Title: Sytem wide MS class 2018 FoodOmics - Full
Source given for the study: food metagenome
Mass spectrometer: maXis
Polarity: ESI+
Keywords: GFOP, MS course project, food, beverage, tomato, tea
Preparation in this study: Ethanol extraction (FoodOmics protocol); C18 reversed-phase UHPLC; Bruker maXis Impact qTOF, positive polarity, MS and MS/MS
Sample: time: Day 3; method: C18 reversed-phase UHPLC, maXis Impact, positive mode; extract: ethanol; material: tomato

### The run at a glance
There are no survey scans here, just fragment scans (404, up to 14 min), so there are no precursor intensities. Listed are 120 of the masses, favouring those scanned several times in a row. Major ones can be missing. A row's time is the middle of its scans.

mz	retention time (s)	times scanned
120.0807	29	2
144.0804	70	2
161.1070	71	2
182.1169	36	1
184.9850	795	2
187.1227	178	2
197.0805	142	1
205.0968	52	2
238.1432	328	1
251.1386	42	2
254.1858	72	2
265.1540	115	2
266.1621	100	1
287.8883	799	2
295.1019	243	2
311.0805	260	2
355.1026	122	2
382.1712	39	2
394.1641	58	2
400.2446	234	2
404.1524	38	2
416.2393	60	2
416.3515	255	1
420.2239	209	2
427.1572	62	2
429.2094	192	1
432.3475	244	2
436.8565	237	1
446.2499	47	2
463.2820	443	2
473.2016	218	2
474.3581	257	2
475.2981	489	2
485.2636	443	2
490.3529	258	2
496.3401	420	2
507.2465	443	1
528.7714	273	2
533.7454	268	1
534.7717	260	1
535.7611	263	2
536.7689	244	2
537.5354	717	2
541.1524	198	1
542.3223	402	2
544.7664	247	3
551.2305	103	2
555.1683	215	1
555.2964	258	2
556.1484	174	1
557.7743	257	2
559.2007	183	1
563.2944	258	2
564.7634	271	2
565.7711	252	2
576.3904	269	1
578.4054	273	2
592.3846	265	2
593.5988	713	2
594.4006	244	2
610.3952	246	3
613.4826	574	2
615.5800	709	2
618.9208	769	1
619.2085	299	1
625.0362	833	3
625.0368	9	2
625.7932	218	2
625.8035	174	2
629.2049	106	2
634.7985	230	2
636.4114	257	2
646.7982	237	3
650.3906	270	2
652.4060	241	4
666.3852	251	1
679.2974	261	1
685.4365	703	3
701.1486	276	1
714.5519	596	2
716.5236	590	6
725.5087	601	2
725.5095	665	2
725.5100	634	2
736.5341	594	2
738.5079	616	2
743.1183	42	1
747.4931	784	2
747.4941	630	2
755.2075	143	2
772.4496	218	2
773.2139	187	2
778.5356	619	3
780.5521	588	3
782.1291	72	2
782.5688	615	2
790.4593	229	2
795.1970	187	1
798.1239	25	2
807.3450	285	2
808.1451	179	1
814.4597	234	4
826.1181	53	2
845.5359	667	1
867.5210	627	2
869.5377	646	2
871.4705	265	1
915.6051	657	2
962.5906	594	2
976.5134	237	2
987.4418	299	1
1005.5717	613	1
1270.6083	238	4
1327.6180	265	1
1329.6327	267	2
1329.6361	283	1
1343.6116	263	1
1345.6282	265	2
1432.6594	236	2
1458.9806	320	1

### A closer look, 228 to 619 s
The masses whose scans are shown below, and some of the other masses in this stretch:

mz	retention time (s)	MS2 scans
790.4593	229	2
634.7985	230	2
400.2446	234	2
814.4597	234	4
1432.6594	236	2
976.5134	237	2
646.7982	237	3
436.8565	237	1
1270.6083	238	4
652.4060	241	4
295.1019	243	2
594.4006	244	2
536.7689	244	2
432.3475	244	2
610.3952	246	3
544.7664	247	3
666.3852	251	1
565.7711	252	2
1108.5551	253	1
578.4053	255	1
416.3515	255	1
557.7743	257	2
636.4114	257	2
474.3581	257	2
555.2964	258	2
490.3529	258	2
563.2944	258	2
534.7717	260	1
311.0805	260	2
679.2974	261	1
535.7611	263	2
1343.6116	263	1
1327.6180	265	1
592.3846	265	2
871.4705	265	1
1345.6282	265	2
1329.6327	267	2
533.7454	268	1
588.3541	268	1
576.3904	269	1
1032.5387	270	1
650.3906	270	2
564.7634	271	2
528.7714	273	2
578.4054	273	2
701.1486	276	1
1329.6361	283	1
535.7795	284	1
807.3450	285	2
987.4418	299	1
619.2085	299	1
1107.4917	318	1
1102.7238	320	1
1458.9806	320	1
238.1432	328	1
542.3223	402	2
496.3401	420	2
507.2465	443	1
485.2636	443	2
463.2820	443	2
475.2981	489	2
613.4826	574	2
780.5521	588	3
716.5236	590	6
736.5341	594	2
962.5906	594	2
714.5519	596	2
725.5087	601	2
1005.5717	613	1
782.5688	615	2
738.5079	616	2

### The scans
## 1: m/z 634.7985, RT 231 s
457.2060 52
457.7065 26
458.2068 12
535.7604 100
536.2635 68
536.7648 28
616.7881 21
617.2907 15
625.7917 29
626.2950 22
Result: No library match. No confident formula. Losses from the precursor: H2O to 616.7881.

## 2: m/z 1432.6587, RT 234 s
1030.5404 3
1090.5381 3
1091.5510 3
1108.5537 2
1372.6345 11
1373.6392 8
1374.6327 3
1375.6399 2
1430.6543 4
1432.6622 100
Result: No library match. No confident formula. Losses from the precursor: C2H4O2 to 1372.6345, C12H20O10 to 1108.5537.

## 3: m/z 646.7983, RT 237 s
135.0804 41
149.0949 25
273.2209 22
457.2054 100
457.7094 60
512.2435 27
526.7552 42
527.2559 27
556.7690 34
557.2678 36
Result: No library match. No confident formula.

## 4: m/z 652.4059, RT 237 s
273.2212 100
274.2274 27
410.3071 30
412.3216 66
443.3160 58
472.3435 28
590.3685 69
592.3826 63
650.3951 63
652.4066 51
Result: Ion formula probably C35H58NO10+.
Fragment ions:
273.2212 C19H29O+
410.3071 C27H40NO2+
412.3216 C27H42NO2+
443.3160 C28H43O4+
472.3435 C29H46NO4+ (loss of C6H12O6)
590.3685 C33H52NO8+ (loss of C2H6O2)
592.3826 C33H54NO8+ (loss of C2H4O2)
652.4066 C35H58NO10+ (precursor)

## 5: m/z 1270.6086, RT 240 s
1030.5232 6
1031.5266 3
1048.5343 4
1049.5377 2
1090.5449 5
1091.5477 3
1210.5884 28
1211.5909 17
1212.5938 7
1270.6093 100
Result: Ion C58H96NO29+, likely [M+H]+ of C58H95NO29; structure open.
Chance of each structure for C58H95NO29 [M+H]+:
Esculeoside A, CC(=O)OC1CC(COC2OC(CO)C(O)C(O)C2O)CNC12OC1CC3C4CCC5CC(OC6OC(CO)C(OC7OC(CO)C(O)C(OC8OCC(O)C(O)C8O)C7OC7OC(CO)C(O)C(O)C7O)C(O)C6O)CCC5(C)C4CCC3(C)C1C2C: 0.47
CC(=O)OC1C(OC2OC(CO)C(O)C(O)C2O)C(C)CNC12OC1CC3C4CCC5CC(OC6OC(CO)C(OC7OC(CO)C(O)C(OC8OCC(O)C(O)C8O)C7OC7OC(CO)C(O)C(O)C7O)C(O)C6O)CCC5(C)C4CCC3(C)C1C2C: 0.09
CC(=O)OC1CC(COC2OC(CO)C(O)C(O)C2O)CNC12OC1CC3C4CCC5CC(OC6OC(CO)C(OC7OC(CO)C(OC8OCC(O)C(O)C8O)C(O)C7OC7OC(CO)C(O)C(O)C7O)C(O)C6O)CCC5(C)C4CCC3(C)C1C2C: 0.09
CC(=O)OC1CC(COC2OC(CO)C(O)C(O)C2O)CNC12OC1CC3C4CCC5CC(OC6OC(CO)C(OC7OC(CO)C(O)C(O)C7OC7OC(CO)C(O)C(OC8OCC(O)C(O)C8O)C7O)C(O)C6O)CCC5(C)C4CCC3(C)C1C2C: 0.06
other: 0.29
Fragment ions:
1031.5266 C47H83O24+
1049.5377 C47H85O25+
1210.5884 C56H92NO27+ (loss of C2H4O2)
1211.5909 C56H93NO27+•
1270.6093 C58H96NO29+ (precursor)

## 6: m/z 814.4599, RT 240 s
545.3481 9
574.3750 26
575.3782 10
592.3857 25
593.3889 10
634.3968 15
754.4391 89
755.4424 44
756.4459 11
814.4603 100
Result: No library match. No confident formula. Losses from the precursor: C2H4O2 to 754.4391, C6H12O6 to 634.3968.

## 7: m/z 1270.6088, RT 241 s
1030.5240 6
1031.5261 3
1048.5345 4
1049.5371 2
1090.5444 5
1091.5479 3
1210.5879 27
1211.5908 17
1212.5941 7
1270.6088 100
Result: Ion C58H96NO29+, likely [M+H]+ of C58H95NO29; structure open.
Chance of each structure for C58H95NO29 [M+H]+:
Esculeoside A, CC(=O)OC1CC(COC2OC(CO)C(O)C(O)C2O)CNC12OC1CC3C4CCC5CC(OC6OC(CO)C(OC7OC(CO)C(O)C(OC8OCC(O)C(O)C8O)C7OC7OC(CO)C(O)C(O)C7O)C(O)C6O)CCC5(C)C4CCC3(C)C1C2C: 0.47
CC(=O)OC1C(OC2OC(CO)C(O)C(O)C2O)C(C)CNC12OC1CC3C4CCC5CC(OC6OC(CO)C(OC7OC(CO)C(O)C(OC8OCC(O)C(O)C8O)C7OC7OC(CO)C(O)C(O)C7O)C(O)C6O)CCC5(C)C4CCC3(C)C1C2C: 0.09
CC(=O)OC1CC(COC2OC(CO)C(O)C(O)C2O)CNC12OC1CC3C4CCC5CC(OC6OC(CO)C(OC7OC(CO)C(OC8OCC(O)C(O)C8O)C(O)C7OC7OC(CO)C(O)C(O)C7O)C(O)C6O)CCC5(C)C4CCC3(C)C1C2C: 0.09
CC(=O)OC1CC(COC2OC(CO)C(O)C(O)C2O)CNC12OC1CC3C4CCC5CC(OC6OC(CO)C(OC7OC(CO)C(O)C(O)C7OC7OC(CO)C(O)C(OC8OCC(O)C(O)C8O)C7O)C(O)C6O)CCC5(C)C4CCC3(C)C1C2C: 0.06
other: 0.29
Fragment ions:
1049.5371 C47H85O25+
1090.5444 C52H84NO23+ (loss of C6H12O6)
1210.5879 C56H92NO27+ (loss of C2H4O2)
1211.5908 C56H93NO27+•
1270.6088 C58H96NO29+ (precursor)

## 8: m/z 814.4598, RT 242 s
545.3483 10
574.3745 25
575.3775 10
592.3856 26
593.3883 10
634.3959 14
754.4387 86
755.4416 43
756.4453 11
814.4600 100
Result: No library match. No confident formula. Losses from the precursor: C2H4O2 to 754.4387, C6H12O6 to 634.3959.

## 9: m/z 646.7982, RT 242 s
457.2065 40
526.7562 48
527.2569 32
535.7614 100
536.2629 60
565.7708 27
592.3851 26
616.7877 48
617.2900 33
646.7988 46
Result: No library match. No confident formula. Losses from the precursor: CH2O to 616.7877.

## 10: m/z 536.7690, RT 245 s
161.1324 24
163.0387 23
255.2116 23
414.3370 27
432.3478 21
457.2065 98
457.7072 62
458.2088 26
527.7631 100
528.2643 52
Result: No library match. No confident formula. Fragments with one fitting formula: 161.1324 C12H17+.

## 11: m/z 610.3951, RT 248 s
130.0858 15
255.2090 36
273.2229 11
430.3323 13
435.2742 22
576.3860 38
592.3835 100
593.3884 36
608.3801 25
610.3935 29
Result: Ion C33H56NO9+, likely [M+H]+ of C33H55NO9; structure open.
Chance of each structure for C33H55NO9 [M+H]+:
CC1C2C(CC3C4CCC5CC(OC6OC(CO)C(O)C(O)C6O)CCC5(C)C4CCC32C)OC12NCC(CO)CC2O (in silico): 0.18
other: 0.82
Fragment ions:
130.0858 C6H12NO2+
255.2090 C19H27+
430.3323 C27H44NO3+ (loss of C6H12O6)
435.2742 C25H39O6+ (loss of C8H17NO3)
592.3835 C33H54NO8+ (loss of H2O)
610.3935 C33H56NO9+ (precursor)

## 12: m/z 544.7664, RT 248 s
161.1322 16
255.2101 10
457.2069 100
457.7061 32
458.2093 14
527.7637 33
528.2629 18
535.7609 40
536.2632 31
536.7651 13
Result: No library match. No confident formula. Fragments with one fitting formula: 161.1322 C12H17+.

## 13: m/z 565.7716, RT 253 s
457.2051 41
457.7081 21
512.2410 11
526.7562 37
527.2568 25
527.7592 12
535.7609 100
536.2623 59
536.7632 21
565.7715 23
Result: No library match. No confident formula. Losses from the precursor: CH2O to 535.7609.

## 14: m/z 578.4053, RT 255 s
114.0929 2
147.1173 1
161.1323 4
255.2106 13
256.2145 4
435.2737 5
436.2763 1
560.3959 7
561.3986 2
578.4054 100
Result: Likely CC1CCC2(NC1)OC1CC3C4CCC5CC(OC6OC(CO)C(O)C(O)C6O)CCC5(C)C4CCC3(C)C1C2C or a close isomer (C33H55NO7, [M+H]+). Class: Steroids and steroid derivatives.
Fragment ions:
147.1173 C11H15+
161.1323 C12H17+
255.2106 C19H27+
435.2737 C25H39O6+ (loss of C8H17NO)
560.3959 C33H54NO6+ (loss of H2O)
578.4054 C33H56NO7+ (precursor)

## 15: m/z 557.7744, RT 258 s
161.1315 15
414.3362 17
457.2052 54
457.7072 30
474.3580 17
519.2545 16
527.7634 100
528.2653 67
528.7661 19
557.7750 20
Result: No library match. No confident formula. Losses from the precursor: CH2O to 527.7634.

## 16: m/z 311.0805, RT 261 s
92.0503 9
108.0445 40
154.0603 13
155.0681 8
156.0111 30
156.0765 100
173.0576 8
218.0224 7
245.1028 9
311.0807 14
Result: [M+H]+ of C12H14N4O4S, probably Sulfadimethoxine, COc1cc(NS(=O)(=O)c2ccc(N)cc2)nc(OC)n1.
Chance of each structure for C12H14N4O4S [M+H]+:
Sulfadimethoxine, COc1cc(NS(=O)(=O)c2ccc(N)cc2)nc(OC)n1: 0.78
sulphamoprine, COc1cc(OC)nc(NS(=O)(=O)c2ccc(N)cc2)n1: 0.09
Sulfadoxine, COc1ncnc(NS(=O)(=O)c2ccc(N)cc2)c1OC: 0.05
other: 0.08
Fragment ions:
92.0503 C6H6N+ (*c1ccc(N)cc1)
108.0445 C6H6NO+
154.0603 C6H8N3O2+ (*Nc1cc(OC)nc(OC)n1)
156.0111 C6H6NO2S+ (*S(=O)(=O)c1ccc(N)cc1)
156.0765 C6H10N3O2+ (*Nc1cc(OC)nc(OC)n1)
218.0224 C6H8N3O4S+ (*S(=O)(=O)Nc1cc(OC)nc(OC)n1)
245.1028 C12H13N4O2+ (loss of H2O2S)
311.0807 C12H15N4O4S+ (precursor)

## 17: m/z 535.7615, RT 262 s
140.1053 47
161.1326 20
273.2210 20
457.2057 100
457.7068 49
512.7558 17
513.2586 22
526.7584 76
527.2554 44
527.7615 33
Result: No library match. No confident formula. Fragments with one fitting formula: 161.1326 C12H17+.

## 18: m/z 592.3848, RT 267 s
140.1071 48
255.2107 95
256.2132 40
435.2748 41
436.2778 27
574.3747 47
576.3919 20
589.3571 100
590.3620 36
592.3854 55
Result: Ion C33H54NO8+, likely [M+H]+ of C33H53NO8; structure open.

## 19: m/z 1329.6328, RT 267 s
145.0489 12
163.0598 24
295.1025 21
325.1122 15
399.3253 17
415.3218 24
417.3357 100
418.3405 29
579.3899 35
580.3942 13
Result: Ion formula probably C61H101O31+.
Fragment ions:
145.0489 C6H9O4+
163.0598 C6H11O5+
295.1025 C11H19O9+
325.1122 C12H21O10+
399.3253 C27H43O2+
415.3218 C27H43O3+
417.3357 C27H45O3+

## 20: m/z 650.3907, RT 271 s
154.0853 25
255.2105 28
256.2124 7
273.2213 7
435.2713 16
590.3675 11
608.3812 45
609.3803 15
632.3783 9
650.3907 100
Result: Ion formula probably C35H56NO10+.
Fragment ions:
154.0853 C8H12NO2+
255.2105 C19H27+
273.2213 C19H29O+
435.2713 C25H39O6+
590.3675 C33H52NO8+ (loss of C2H4O2)
608.3812 C33H54NO9+ (loss of C2H2O)
632.3783 C35H54NO9+ (loss of H2O)
650.3907 C35H56NO10+ (precursor)

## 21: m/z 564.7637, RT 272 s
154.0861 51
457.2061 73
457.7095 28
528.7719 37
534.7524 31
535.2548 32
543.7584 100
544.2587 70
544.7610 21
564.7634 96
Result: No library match. No confident formula. Losses from the precursor: CH2O to 534.7524.

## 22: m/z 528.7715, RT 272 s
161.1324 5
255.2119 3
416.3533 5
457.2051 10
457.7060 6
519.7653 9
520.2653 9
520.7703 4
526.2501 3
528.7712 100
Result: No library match. No confident formula. Fragments with one fitting formula: 161.1324 C12H17+.

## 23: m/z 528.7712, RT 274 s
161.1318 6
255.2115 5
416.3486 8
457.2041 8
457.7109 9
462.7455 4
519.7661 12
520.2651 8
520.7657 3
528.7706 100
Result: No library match. No confident formula. Fragments with one fitting formula: 161.1318 C12H17+.

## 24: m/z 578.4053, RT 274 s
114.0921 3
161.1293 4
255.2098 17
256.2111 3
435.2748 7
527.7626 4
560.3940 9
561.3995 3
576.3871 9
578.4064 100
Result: [M+H]+ of C33H55NO7; a weak lead is CC1CCC2(NC1)OC1CC3C4CCC5CC(OC6OC(CO)C(O)C(O)C6O)CCC5(C)C4CCC3(C)C1C2C or something close to it. Class: Steroids and steroid derivatives.
Fragment ions:
114.0921 C6H12NO+
255.2098 C19H27+
435.2748 C25H39O6+ (loss of C8H17NO)
560.3940 C33H54NO6+ (loss of H2O)
578.4064 C33H56NO7+ (precursor)

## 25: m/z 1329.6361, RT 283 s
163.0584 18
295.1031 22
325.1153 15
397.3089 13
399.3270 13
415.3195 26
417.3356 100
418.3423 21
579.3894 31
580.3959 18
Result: Ion formula probably C61H101O31+.
Fragment ions:
295.1031 C11H19O9+
397.3089 C27H41O2+
399.3270 C27H43O2+
415.3195 C27H43O3+
417.3356 C27H45O3+
418.3423 C27H46O3+•

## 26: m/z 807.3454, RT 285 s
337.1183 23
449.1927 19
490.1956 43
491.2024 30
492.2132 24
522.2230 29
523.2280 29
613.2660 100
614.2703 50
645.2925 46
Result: [M+H]+ of C41H50N4O13; a weak lead is C=CC1=C(C)C(Cc2[nH]c(C3c4[nH]c(Cc5[nH]c(C=O)c(C)c5CCOC5OC(CO)C(O)C(O)C5O)c(C)c4C(=O)C3C(=O)OC)c(CCC(=O)O)c2C)NC1=O or something close to it. Class: Tetrapyrroles and derivatives.
Fragment ions:
490.1956 C27H28N3O6+
491.2024 C24H31N2O9+
492.2132 C27H30N3O6+
522.2230 C28H32N3O7+
523.2280 C25H35N2O10+
645.2925 C35H41N4O8+ (loss of C6H10O5)

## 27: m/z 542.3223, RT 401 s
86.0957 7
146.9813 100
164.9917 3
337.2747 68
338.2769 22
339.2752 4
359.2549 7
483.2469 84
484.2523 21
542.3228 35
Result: Ion C26H50NNaO7P+, likely [M+Na]+ of C26H50NO7P; structure open.
Fragment ions:
86.0957 C5H12N+
146.9813 C2H5NaO4P+
337.2747 C21H37O3+
359.2549 C21H36NaO3+ (loss of C5H14NO4P)
483.2469 C23H41NaO7P+ (loss of C3H9N)
542.3228 C26H50NNaO7P+ (precursor)

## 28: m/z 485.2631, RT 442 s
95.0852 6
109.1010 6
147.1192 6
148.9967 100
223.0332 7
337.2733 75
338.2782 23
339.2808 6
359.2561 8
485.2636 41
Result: [M+Na]+ of C23H43O7P; a weak lead is CCCCCC=CCC=CCCCCCCCC(=O)OCC(O)COP(=O)(O)OCC or something close to it. Class: Glycerophospholipids.
Chance of each structure for C23H43O7P [M+Na]+:
CCCCCC=CCC=CCCCCCCCC(=O)OCC(O)COP(=O)(O)OCC: 0.35
CCCCCC=CCC=CCCCCCCCC(=O)OCC(O)COP(=O)(OC)OC (in silico): 0.07
other: 0.58
Fragment ions:
95.0852 C7H11+
109.1010 C8H13+
148.9967 C2H7NaO4P+
223.0332 C5H13NaO6P+
337.2733 C21H37O3+ (loss of C2H6NaO4P)
359.2561 C21H36NaO3+ (loss of C2H7O4P)
485.2636 C23H43NaO7P+ (precursor)

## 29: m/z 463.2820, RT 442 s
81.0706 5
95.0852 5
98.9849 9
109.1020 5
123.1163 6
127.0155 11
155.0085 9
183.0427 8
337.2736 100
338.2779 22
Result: Comes out with scan 28, and the two masses fit one molecule, C23H43O7P, as [M+Na]+ there and [M+H]+ here. [M+H]+ of C23H43O7P; a weak lead is CCCCCC=CCC=CCCCCCCCC(=O)OCC(O)COP(=O)(O)OCC or something close to it.
Chance of each structure for C23H43O7P [M+H]+:
CCCCCC=CCC=CCCCCCCCC(=O)OCC(O)COP(=O)(O)OCC: 0.41
CCCCCC=CCC=CCCCCCCCC(=O)OC(CO)COP(=O)(O)OCC (in silico): 0.05
other: 0.54
Fragment ions:
81.0706 C6H9+
95.0852 C7H11+
98.9849 H4O4P+
109.1020 C8H13+
123.1163 C9H15+
127.0155 C2H8O4P+
183.0427 C12H7O2+
337.2736 C21H37O3+ (loss of C2H7O4P)

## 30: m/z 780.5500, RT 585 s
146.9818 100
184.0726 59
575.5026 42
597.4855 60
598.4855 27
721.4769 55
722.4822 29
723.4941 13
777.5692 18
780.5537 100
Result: A weak lead: PC 34:2, C42H80NO8P, [M+Na]+.
Fragment ions:
146.9818 C2H5NaO4P+
721.4769 C39H71NaO8P+ (loss of C3H9N)
722.4822 C39H72NaO8P+•
723.4941 C39H73NaO8P+ (loss of C3H7N)

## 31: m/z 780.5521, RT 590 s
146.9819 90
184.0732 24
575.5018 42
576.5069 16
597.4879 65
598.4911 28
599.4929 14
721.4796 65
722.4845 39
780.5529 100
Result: A weak lead: PC 34:2, C42H80NO8P, [M+Na]+.
Fragment ions:
146.9819 C2H5NaO4P+
721.4796 C39H71NaO8P+ (loss of C3H9N)
722.4845 C39H72NaO8P+•
780.5529 C42H80NNaO8P+ (precursor)

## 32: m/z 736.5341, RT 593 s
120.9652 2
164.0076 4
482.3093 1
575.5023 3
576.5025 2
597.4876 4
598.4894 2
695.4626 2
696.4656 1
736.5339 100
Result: A weak lead: HexCer 34:2;O3, C40H75NO9, [M+Na]+. This ion alone may not settle the call.
Fragment ions:
164.0076 C6H5NaO4+•
598.4894 C37H67NaO4+•
736.5339 C40H75NNaO9+ (precursor)

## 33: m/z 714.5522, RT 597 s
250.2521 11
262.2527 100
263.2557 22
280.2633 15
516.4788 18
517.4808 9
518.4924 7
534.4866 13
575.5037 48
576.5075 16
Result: Elutes with scan 32, and together they fit one molecule, C40H75NO9, as [M+Na]+ there and [M+H]+ here. A weak lead: HexCer 34:2;O3, C40H75NO9, [M+H]+.
Fragment ions:
250.2521 C17H32N+
262.2527 C18H32N+
280.2633 C18H34NO+
516.4788 C34H62NO2+ (loss of C6H14O7)
517.4808 C31H65O5+ (loss of C9H11NO4)
518.4924 C34H64NO2+ (loss of C6H12O7)
534.4866 C34H64NO3+ (loss of C6H12O6)
575.5037 C37H67O4+ (loss of C3H9NO5)

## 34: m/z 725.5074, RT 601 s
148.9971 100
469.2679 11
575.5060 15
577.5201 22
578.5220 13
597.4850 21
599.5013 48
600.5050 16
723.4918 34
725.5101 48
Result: Ion C39H75NaO8P+, likely [M+Na]+ of C39H75O8P; structure open.
Fragment ions:
148.9971 C2H7NaO4P+
469.2679 C23H43NaO6P+
575.5060 C37H67O4+
577.5201 C37H69O4+ (loss of C2H6NaO4P)
599.5013 C37H68NaO4+ (loss of C2H7O4P)
725.5101 C39H75NaO8P+ (precursor)

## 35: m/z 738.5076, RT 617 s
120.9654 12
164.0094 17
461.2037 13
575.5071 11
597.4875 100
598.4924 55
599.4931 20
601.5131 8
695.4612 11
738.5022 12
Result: Ion C41H73NO8P+, likely [M+H]+ of C41H72NO8P; structure open.
Fragment ions:
575.5071 C40H65NO+•
597.4875 C39H65O4+ (loss of C2H8NO4P)
598.4924 C35H69NO4P+ (loss of C6H4O4)
695.4612 C39H68O8P+ (loss of C2H5N)
738.5022 C41H73NO8P+ (precursor)

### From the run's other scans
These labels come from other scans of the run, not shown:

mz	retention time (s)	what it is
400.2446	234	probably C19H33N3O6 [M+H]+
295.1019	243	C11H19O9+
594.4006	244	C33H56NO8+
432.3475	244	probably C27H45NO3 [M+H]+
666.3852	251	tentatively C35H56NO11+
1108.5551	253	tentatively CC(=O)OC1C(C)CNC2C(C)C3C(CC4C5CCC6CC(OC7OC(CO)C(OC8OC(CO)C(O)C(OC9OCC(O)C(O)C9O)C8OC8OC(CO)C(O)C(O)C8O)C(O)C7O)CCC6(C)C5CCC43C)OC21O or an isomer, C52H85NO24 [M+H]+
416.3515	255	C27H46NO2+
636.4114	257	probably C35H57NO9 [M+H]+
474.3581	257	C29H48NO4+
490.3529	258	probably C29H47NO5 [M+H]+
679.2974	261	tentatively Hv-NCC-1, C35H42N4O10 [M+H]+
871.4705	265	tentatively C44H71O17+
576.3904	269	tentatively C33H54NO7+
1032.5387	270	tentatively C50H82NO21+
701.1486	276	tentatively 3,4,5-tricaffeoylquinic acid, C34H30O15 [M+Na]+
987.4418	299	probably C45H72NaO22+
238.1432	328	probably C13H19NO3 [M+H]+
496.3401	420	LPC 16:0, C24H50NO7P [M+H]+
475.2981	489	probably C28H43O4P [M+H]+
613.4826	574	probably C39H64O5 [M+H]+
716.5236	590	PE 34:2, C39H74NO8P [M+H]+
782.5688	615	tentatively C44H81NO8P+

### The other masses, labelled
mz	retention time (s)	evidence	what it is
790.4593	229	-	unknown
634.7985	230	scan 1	unknown
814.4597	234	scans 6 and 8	unknown
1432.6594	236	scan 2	unknown
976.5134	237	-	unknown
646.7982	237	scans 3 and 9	unknown
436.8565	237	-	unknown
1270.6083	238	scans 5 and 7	probably C58H95NO29 [M+H]+
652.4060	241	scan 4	tentatively C35H58NO10+
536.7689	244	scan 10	unknown
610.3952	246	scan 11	probably C33H55NO9 [M+H]+
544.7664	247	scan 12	unknown
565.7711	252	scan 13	unknown
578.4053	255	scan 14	likely CC1CCC2(NC1)OC1CC3C4CCC5CC(OC6OC(CO)C(O)C(O)C6O)CCC5(C)C4CCC3(C)C1C2C or an isomer, C33H55NO7 [M+H]+
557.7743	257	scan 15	unknown
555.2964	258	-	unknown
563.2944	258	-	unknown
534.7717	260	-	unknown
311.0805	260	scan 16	likely Sulfadimethoxine, C12H14N4O4S [M+H]+, often an added standard
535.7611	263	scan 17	unknown
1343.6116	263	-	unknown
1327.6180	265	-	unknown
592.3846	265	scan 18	probably C33H53NO8 [M+H]+
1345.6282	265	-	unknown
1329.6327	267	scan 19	tentatively C61H101O31+
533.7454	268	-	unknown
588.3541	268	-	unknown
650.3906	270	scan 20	tentatively C35H56NO10+
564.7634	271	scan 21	unknown
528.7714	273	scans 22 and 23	unknown
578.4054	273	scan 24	tentatively CC1CCC2(NC1)OC1CC3C4CCC5CC(OC6OC(CO)C(O)C(O)C6O)CCC5(C)C4CCC3(C)C1C2C or an isomer, C33H55NO7 [M+H]+
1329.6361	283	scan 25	tentatively C61H101O31+
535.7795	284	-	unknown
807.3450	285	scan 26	tentatively C=CC1=C(C)C(Cc2[nH]c(C3c4[nH]c(Cc5[nH]c(C=O)c(C)c5CCOC5OC(CO)C(O)C(O)C5O)c(C)c4C(=O)C3C(=O)OC)c(CCC(=O)O)c2C)NC1=O or an isomer, C41H50N4O13 [M+H]+
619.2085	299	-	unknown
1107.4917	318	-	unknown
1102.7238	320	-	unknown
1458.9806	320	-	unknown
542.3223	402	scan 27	probably C26H50NO7P [M+Na]+
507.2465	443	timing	probably [M+2Na-H]+ of the molecule that gives 463.2820 (tentatively CCCCCC=CCC=CCCCCCCCC(=O)OCC(O)COP(=O)(O)OCC or an isomer)
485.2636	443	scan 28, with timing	probably [M+Na]+ of the molecule that gives 463.2820 (tentatively CCCCCC=CCC=CCCCCCCCC(=O)OCC(O)COP(=O)(O)OCC or an isomer)
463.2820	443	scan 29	tentatively CCCCCC=CCC=CCCCCCCCC(=O)OCC(O)COP(=O)(O)OCC or an isomer, C23H43O7P [M+H]+
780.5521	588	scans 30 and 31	tentatively PC 34:2, C42H80NO8P [M+Na]+
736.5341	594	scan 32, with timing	probably [M+Na]+ of the molecule that gives 714.5519 (tentatively HexCer 34:2;O3)
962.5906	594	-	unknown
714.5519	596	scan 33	tentatively HexCer 34:2;O3, C40H75NO9 [M+H]+
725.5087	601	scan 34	probably C39H75O8P [M+Na]+
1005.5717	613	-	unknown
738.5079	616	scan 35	probably C41H72NO8P [M+H]+

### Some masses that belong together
- At 443 s, 3 masses probably come from one molecule, tentatively CCCCCC=CCC=CCCCCCCCC(=O)OCC(O)COP(=O)(O)OCC or an isomer (C23H43O7P): 463.2820 [M+H]+, 485.2636 [M+Na]+ and 507.2465 [M+2Na-H]+.
- At 596 s, 2 masses probably come from one molecule, tentatively HexCer 34:2;O3 (C40H75NO9): 714.5519 [M+H]+ and 736.5341 [M+Na]+.